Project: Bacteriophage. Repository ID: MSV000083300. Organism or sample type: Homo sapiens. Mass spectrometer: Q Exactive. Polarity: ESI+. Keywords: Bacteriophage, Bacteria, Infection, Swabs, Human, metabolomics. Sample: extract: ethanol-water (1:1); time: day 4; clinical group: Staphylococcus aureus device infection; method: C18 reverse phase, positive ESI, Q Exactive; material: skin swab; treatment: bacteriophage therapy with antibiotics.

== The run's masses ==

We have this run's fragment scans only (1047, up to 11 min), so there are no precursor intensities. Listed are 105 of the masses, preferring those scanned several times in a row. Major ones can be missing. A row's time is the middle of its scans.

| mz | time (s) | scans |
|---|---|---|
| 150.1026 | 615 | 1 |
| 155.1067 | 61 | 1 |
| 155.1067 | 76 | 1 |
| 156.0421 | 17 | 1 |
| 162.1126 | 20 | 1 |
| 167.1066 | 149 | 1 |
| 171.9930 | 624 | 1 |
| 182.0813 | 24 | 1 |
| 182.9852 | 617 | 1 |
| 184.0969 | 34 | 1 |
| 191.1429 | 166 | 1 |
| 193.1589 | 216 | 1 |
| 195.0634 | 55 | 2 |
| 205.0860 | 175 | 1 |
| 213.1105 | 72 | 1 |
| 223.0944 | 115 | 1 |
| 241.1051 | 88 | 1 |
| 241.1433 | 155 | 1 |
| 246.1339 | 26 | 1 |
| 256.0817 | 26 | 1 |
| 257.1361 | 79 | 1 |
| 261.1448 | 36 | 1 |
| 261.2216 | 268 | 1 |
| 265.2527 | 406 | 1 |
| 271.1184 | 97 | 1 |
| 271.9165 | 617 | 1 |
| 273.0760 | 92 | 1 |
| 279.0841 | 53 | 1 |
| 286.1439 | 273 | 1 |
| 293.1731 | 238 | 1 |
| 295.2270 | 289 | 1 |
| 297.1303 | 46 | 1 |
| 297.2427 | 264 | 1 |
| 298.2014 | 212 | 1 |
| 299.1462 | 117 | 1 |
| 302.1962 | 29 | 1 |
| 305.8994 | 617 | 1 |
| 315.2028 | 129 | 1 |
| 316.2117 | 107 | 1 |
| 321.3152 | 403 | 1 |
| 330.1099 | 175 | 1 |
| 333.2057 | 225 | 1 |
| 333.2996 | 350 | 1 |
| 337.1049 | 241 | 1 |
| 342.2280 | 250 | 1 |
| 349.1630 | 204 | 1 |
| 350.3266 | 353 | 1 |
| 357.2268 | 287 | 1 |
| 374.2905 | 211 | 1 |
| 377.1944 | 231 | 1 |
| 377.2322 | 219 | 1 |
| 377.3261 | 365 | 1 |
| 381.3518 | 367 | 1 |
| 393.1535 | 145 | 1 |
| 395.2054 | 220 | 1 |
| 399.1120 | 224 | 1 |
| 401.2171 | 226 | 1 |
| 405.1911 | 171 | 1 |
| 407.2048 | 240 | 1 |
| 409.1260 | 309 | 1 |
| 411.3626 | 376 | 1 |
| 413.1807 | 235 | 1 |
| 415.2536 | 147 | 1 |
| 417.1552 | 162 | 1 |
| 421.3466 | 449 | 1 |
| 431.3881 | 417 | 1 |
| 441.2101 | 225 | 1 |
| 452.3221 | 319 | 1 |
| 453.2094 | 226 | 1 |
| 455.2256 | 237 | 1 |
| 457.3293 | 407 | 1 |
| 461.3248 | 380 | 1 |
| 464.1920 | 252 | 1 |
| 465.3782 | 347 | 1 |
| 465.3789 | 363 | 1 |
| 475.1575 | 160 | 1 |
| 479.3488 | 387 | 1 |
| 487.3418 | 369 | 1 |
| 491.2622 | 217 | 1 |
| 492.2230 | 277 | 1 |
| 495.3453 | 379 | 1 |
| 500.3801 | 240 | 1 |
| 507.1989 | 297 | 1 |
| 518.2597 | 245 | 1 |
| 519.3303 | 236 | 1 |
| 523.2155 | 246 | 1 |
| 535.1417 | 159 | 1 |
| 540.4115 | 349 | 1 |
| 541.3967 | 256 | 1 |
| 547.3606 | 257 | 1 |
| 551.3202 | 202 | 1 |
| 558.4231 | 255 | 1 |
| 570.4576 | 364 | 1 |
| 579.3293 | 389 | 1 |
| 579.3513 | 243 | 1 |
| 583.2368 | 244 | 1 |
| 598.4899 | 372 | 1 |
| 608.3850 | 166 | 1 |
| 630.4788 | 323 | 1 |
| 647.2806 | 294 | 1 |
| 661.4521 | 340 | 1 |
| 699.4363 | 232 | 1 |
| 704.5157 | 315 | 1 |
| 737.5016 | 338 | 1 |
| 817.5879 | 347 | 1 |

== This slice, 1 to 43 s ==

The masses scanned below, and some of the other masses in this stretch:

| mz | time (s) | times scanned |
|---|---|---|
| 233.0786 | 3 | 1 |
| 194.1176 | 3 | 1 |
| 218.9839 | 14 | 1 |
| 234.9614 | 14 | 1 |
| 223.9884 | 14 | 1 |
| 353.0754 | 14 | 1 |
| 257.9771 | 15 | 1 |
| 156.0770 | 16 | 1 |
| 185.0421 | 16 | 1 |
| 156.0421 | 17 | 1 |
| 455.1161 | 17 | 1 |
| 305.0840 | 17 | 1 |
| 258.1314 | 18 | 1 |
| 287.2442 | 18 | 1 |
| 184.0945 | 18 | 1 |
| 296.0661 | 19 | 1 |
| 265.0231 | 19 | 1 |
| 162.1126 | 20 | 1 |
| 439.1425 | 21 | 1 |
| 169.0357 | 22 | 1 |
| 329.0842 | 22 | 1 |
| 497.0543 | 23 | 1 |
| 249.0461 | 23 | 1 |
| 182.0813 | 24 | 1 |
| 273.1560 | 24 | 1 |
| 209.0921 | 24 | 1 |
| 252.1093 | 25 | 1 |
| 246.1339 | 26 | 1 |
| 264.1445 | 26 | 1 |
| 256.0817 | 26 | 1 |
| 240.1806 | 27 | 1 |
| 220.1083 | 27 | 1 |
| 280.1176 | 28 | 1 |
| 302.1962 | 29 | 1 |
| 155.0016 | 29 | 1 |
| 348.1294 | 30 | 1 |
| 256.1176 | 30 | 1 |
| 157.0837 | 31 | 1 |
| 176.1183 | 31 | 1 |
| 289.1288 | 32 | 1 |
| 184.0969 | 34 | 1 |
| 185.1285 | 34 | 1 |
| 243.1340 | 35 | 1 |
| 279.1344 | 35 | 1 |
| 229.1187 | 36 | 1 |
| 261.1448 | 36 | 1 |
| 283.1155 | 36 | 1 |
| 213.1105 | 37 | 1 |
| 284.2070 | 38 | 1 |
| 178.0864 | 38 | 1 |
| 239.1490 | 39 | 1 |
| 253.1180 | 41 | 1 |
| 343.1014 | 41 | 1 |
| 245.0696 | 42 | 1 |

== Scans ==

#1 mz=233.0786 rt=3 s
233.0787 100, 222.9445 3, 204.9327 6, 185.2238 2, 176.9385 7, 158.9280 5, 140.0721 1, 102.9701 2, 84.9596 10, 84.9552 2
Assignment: Likely inorganic or metal-containing ion. This scan alone may not settle the call.

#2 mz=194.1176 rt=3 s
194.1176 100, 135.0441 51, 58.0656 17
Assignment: Likely formula C11H16NO2 ([M]+, ion C11H16NO2+).
Peak formulas, by exact mass: m/z 194.1176 C11H16NO2+ precursor; m/z 135.0441 C8H7O2+; m/z 58.0656 C3H8N+
Ranked candidates for C11H16NO2 [M]+: (4-carboxyphenyl)methyl-trimethylazanium, C[N+](C)(C)Cc1ccc(C(=O)O)cc1 (52%); (3-carboxyphenyl)methyl-trimethylazanium, C[N+](C)(C)Cc1cccc(C(=O)O)c1 (6%); none of these (42%)

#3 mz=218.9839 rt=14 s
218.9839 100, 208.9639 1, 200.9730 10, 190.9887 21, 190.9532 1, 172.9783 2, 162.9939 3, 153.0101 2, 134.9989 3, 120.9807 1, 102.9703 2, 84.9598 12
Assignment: Reads as calcium adduct ion (CaC8H5NO4+).

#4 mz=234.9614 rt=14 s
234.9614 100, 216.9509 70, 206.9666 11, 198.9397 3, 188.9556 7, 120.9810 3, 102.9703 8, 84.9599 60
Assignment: Likely inorganic or metal-containing ion.

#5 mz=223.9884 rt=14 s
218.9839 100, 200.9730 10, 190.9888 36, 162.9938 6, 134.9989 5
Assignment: Likely metal adduct ion.

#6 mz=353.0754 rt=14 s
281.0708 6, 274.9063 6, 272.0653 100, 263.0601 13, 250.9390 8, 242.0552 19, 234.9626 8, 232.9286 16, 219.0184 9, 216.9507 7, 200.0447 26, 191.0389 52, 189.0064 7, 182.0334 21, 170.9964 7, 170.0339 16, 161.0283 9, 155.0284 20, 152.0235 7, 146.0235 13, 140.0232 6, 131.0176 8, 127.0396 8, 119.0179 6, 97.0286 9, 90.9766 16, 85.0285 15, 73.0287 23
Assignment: Small ions: 127.0396 C6H7O3+, 97.0286 C5H5O2+, 85.0285 C4H5O2+, 73.0287 C3H5O2+.

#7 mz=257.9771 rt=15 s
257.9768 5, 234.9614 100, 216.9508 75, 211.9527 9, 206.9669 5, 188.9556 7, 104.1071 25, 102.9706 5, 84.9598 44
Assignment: Likely inorganic or metal-containing ion.

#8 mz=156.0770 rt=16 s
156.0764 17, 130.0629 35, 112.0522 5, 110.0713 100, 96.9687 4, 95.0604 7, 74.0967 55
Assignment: [M+H]+ of C6H9N3O2, probably histidine, NC(Cc1c[nH]cn1)C(=O)O. Likely class: Carboxylic acids and derivatives.
Peak formulas, by exact mass: m/z 156.0764 C6H10N3O2+ precursor; m/z 110.0713 C5H8N3+ histidine immonium; m/z 95.0604 C5H7N2+
Ranked candidates for C6H9N3O2 [M+H]+: histidine, NC(Cc1c[nH]cn1)C(=O)O (88%); none of these (12%)

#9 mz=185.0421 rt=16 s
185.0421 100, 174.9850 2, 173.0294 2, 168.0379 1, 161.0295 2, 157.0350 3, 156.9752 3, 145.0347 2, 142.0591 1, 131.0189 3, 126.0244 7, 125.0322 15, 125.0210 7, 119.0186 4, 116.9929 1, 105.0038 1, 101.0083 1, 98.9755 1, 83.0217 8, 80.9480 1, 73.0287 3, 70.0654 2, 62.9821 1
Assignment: Precursor loses C2H4O2 to 125.0210. Small ions: 73.0287 C3H5O2+.

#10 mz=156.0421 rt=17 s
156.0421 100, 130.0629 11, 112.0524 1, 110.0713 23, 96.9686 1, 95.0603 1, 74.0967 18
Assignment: Unknown.

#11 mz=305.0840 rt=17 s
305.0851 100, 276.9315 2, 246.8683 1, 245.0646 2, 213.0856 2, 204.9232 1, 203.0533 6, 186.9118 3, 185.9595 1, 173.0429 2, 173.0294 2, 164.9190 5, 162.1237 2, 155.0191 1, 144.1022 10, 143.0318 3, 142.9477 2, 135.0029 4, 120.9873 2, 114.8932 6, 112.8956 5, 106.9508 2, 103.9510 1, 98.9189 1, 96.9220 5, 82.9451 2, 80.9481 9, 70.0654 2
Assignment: Precursor loses C5H8O4 to 173.0429, C6H10O5 to 143.0318. Small ions: 70.0654 C4H8N+.

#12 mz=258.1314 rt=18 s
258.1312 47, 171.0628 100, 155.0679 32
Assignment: Ion formula probably C10H21NNaO5+.
Peak formulas, by exact mass: m/z 258.1312 C10H21NNaO5+ precursor; m/z 171.0628 C6H12NaO4+; m/z 155.0679 C6H12NaO3+

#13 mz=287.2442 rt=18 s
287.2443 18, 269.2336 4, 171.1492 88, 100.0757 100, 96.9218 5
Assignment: [M+H]+ of C14H30N4O2, probably N1,N12-Diacetylspermine, CC(=O)NCCCNCCCCNCCCNC(C)=O. Likely class: Carboximidic acids and derivatives.
Peak formulas, by exact mass: m/z 287.2443 C14H31N4O2+ precursor; m/z 269.2336 C14H29N4O+; m/z 171.1492 C9H19N2O+; m/z 100.0757 C5H10NO+
Ranked candidates for C14H30N4O2 [M+H]+: N1,N12-Diacetylspermine, CC(=O)NCCCNCCCCNCCCNC(C)=O (72%); none of these (28%)

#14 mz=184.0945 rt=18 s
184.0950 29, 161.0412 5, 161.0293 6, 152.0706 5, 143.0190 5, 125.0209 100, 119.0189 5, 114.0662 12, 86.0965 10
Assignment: [M+Na]+ of C7H15NO3; best candidate, uncertain: Carnitine, C[N+](C)(C)CC(O)CC(=O)O.
Peak formulas, by exact mass: m/z 184.0950 C7H15NNaO3+ precursor; m/z 125.0209 C4H6NaO3+; m/z 86.0965 C5H12N+
Ranked candidates for C7H16NO3 [M+Na]+: Carnitine, C[N+](C)(C)CC(O)CC(=O)O (61%); none of these (39%)

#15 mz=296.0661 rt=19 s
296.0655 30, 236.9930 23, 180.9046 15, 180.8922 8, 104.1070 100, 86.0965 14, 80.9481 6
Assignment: [M+K]+ of C8H20NO6P, probably Glycero-3-phosphocholine, C[N+](C)(C)CCOP(=O)([O-])OCC(O)CO. Likely class: Glycerophospholipids. This scan alone may not settle the call.
Peak formulas, by exact mass: m/z 296.0655 C8H20KNO6P+ precursor; m/z 236.9930 C5H11KO6P+; m/z 104.1070 C5H14NO+ choline; m/z 86.0965 C5H12N+
Ranked candidates for C8H20NO6P [M+K]+: Glycero-3-phosphocholine, C[N+](C)(C)CCOP(=O)([O-])OCC(O)CO (89%); none of these (11%)

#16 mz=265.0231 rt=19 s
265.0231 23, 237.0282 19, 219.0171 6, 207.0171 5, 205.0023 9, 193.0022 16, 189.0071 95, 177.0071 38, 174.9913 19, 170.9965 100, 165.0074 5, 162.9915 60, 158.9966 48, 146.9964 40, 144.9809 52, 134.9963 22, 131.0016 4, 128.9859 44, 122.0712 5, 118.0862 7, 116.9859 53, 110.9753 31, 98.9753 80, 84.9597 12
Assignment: Reads as calcium adduct ion (CaC7H13O8+).

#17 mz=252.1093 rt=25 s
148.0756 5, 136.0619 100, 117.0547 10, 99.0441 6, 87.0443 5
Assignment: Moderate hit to Deoxyadenosine, Nc1ncnc2c1ncn2C1CC(O)C(CO)O1; C10H13N5O3 as [M+H]+. The formula is firmer than the structure. Compound class: Purine nucleosides.
Peak formulas, by exact mass: m/z 136.0619 C5H6N5+; m/z 117.0547 C5H9O3+; m/z 99.0441 C5H7O2+

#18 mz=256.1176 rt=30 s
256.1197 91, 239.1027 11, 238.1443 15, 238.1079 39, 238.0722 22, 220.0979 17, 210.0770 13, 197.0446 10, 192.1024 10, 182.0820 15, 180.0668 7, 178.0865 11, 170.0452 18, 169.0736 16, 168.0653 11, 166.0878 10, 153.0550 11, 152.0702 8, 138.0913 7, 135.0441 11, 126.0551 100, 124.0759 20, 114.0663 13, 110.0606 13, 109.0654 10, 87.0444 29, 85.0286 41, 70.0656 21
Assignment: Ion formula probably C12H18NO5+.
Peak formulas, by exact mass: m/z 256.1197 C12H18NO5+ precursor; m/z 238.1079 C12H16NO4+; m/z 220.0979 C12H14NO3+; m/z 210.0770 C10H12NO4+; m/z 197.0446 C9H9O5+; m/z 192.1024 C11H14NO2+; m/z 182.0820 C9H12NO3+; m/z 178.0865 C10H12NO2+; m/z 170.0452 C7H8NO4+; m/z 169.0736 C8H11NO3+•; m/z 168.0653 C8H10NO3+; m/z 153.0550 C8H9O3+; m/z 152.0702 C8H10NO2+; m/z 138.0913 C8H12NO+; m/z 135.0441 C8H7O2+; m/z 126.0551 C6H8NO2+; m/z 124.0759 C7H10NO+; m/z 110.0606 C6H8NO+; m/z 109.0654 C7H9O+; m/z 87.0444 C4H7O2+; m/z 85.0286 C4H5O2+; m/z 70.0656 C4H8N+

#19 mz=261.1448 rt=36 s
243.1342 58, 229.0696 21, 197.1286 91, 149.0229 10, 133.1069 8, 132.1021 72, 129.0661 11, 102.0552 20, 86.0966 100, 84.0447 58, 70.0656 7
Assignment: Likely formula C11H20N2O5 ([M+H]+, ion C11H21N2O5+). Likely class: Carboxylic acids and derivatives.
Peak formulas, by exact mass: m/z 243.1342 C11H19N2O4+; m/z 197.1286 C10H17N2O2+; m/z 132.1021 C6H14NO2+; m/z 129.0661 C5H9N2O2+; m/z 102.0552 C4H8NO2+; m/z 86.0966 C5H12N+; m/z 84.0447 C4H6NO+; m/z 70.0656 C4H8N+
Ranked candidates for C11H20N2O5 [M+H]+: glutamylisoleucine, CCC(C)C(NC(=O)C(N)CCC(=O)O)C(=O)O (43%); Glu-Leu, CC(C)CC(NC(=O)C(N)CCC(=O)O)C(=O)O (3%); gamma-Glu-Ile, CCC(C)C(NC(=O)CCC(N)C(=O)O)C(=O)O (3%); none of these (51%)

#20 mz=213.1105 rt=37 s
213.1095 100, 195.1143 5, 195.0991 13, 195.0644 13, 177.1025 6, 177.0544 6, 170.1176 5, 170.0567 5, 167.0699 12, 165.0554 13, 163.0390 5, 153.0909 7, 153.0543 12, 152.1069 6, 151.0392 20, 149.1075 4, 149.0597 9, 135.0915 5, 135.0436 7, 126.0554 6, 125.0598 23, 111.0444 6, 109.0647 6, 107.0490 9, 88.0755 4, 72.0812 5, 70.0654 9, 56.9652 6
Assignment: Precursor loses H2O to 195.0991. Small ions: 152.1069 C9H14NO+, 149.1075 C9H13N2+, 135.0915 C8H11N2+, 125.0598 C7H9O2+, 111.0444 C6H7O2+, 109.0647 C7H9O+, 107.0490 C7H7O+, 88.0755 C4H10NO+, 72.0812 C4H10N+, 70.0654 C4H8N+.

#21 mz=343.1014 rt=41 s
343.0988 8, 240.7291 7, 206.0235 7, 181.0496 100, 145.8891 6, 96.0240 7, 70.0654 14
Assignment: Precursor loses C6H10O5 to 181.0496. Small ions: 70.0654 C4H8N+.

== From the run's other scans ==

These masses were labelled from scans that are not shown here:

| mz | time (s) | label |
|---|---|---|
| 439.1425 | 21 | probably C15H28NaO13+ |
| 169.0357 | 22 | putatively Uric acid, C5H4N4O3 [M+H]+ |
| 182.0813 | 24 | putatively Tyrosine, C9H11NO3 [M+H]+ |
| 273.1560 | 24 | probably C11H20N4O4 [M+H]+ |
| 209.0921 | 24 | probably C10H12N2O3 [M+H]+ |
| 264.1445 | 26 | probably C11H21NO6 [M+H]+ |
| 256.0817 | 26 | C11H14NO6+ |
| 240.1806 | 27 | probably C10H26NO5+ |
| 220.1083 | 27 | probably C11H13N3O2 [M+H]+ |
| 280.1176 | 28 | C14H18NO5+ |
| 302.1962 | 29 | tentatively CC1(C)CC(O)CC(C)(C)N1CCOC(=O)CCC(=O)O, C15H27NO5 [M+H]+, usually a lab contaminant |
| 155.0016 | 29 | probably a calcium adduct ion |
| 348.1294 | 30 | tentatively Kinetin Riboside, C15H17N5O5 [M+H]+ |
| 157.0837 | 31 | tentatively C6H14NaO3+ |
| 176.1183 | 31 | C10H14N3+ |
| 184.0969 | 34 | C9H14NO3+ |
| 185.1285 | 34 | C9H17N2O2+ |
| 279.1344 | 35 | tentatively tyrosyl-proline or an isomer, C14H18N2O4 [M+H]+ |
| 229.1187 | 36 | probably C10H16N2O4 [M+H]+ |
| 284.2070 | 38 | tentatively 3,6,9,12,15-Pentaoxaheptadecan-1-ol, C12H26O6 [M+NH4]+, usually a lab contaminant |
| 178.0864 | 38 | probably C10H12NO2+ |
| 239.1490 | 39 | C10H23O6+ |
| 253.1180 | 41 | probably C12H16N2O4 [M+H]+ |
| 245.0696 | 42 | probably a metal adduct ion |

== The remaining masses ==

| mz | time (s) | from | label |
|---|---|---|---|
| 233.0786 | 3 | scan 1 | probably an inorganic or metal-containing ion |
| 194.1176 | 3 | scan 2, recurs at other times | probably C11H16NO2 [M]+ (perhaps background, or a peak's tail) |
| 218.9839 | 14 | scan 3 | probably a calcium adduct ion |
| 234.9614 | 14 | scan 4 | probably an inorganic or metal-containing ion |
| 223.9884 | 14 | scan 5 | probably a metal adduct ion |
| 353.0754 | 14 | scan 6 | unassigned |
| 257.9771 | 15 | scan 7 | probably an inorganic or metal-containing ion |
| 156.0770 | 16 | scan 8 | likely histidine, C6H9N3O2 [M+H]+ |
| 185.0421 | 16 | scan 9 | unassigned |
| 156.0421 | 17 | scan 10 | unassigned |
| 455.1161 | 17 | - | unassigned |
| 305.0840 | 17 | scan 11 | unassigned |
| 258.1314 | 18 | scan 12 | tentatively C10H21NNaO5+ |
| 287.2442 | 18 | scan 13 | likely N1,N12-Diacetylspermine, C14H30N4O2 [M+H]+ |
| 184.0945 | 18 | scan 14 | tentatively Carnitine, C7H15NO3 [M+Na]+ |
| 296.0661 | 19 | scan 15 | likely Glycero-3-phosphocholine, C8H20NO6P [M+K]+ |
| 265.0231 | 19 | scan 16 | probably a calcium adduct ion |
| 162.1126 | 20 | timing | probably [M+H]+ of the molecule that gives 184.0945 (tentatively Carnitine) |
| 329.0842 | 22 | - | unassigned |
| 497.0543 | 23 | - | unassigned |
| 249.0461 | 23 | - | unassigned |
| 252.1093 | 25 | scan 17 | tentatively Deoxyadenosine or an isomer, C10H13N5O3 [M+H]+ |
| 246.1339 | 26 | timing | probably [M+H-H2O]+ of the molecule that gives 264.1445 (C11H21NO6) |
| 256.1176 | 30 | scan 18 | tentatively C12H18NO5+ |
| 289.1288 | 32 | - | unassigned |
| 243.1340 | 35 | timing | probably [M+H-H2O]+ of the molecule that gives 261.1448 (C11H20N2O5) |
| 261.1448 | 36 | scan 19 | probably C11H20N2O5 [M+H]+ |
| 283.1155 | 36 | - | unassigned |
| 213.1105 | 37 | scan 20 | unassigned |
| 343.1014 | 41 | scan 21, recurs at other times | unassigned (perhaps background, or a peak's tail) |

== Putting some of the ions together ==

- At 18 s, 2 masses probably come from one molecule, tentatively Carnitine (C7H15NO3): 184.0945 [M+Na]+ and 162.1126 [M+H]+.
- At 26 s, 2 masses probably come from one molecule, C11H21NO6: 264.1445 [M+H]+ and 246.1339 [M+H-H2O]+.
- At 36 s, 2 masses probably come from one molecule, C11H20N2O5: 261.1448 [M+H]+ and 243.1340 [M+H-H2O]+.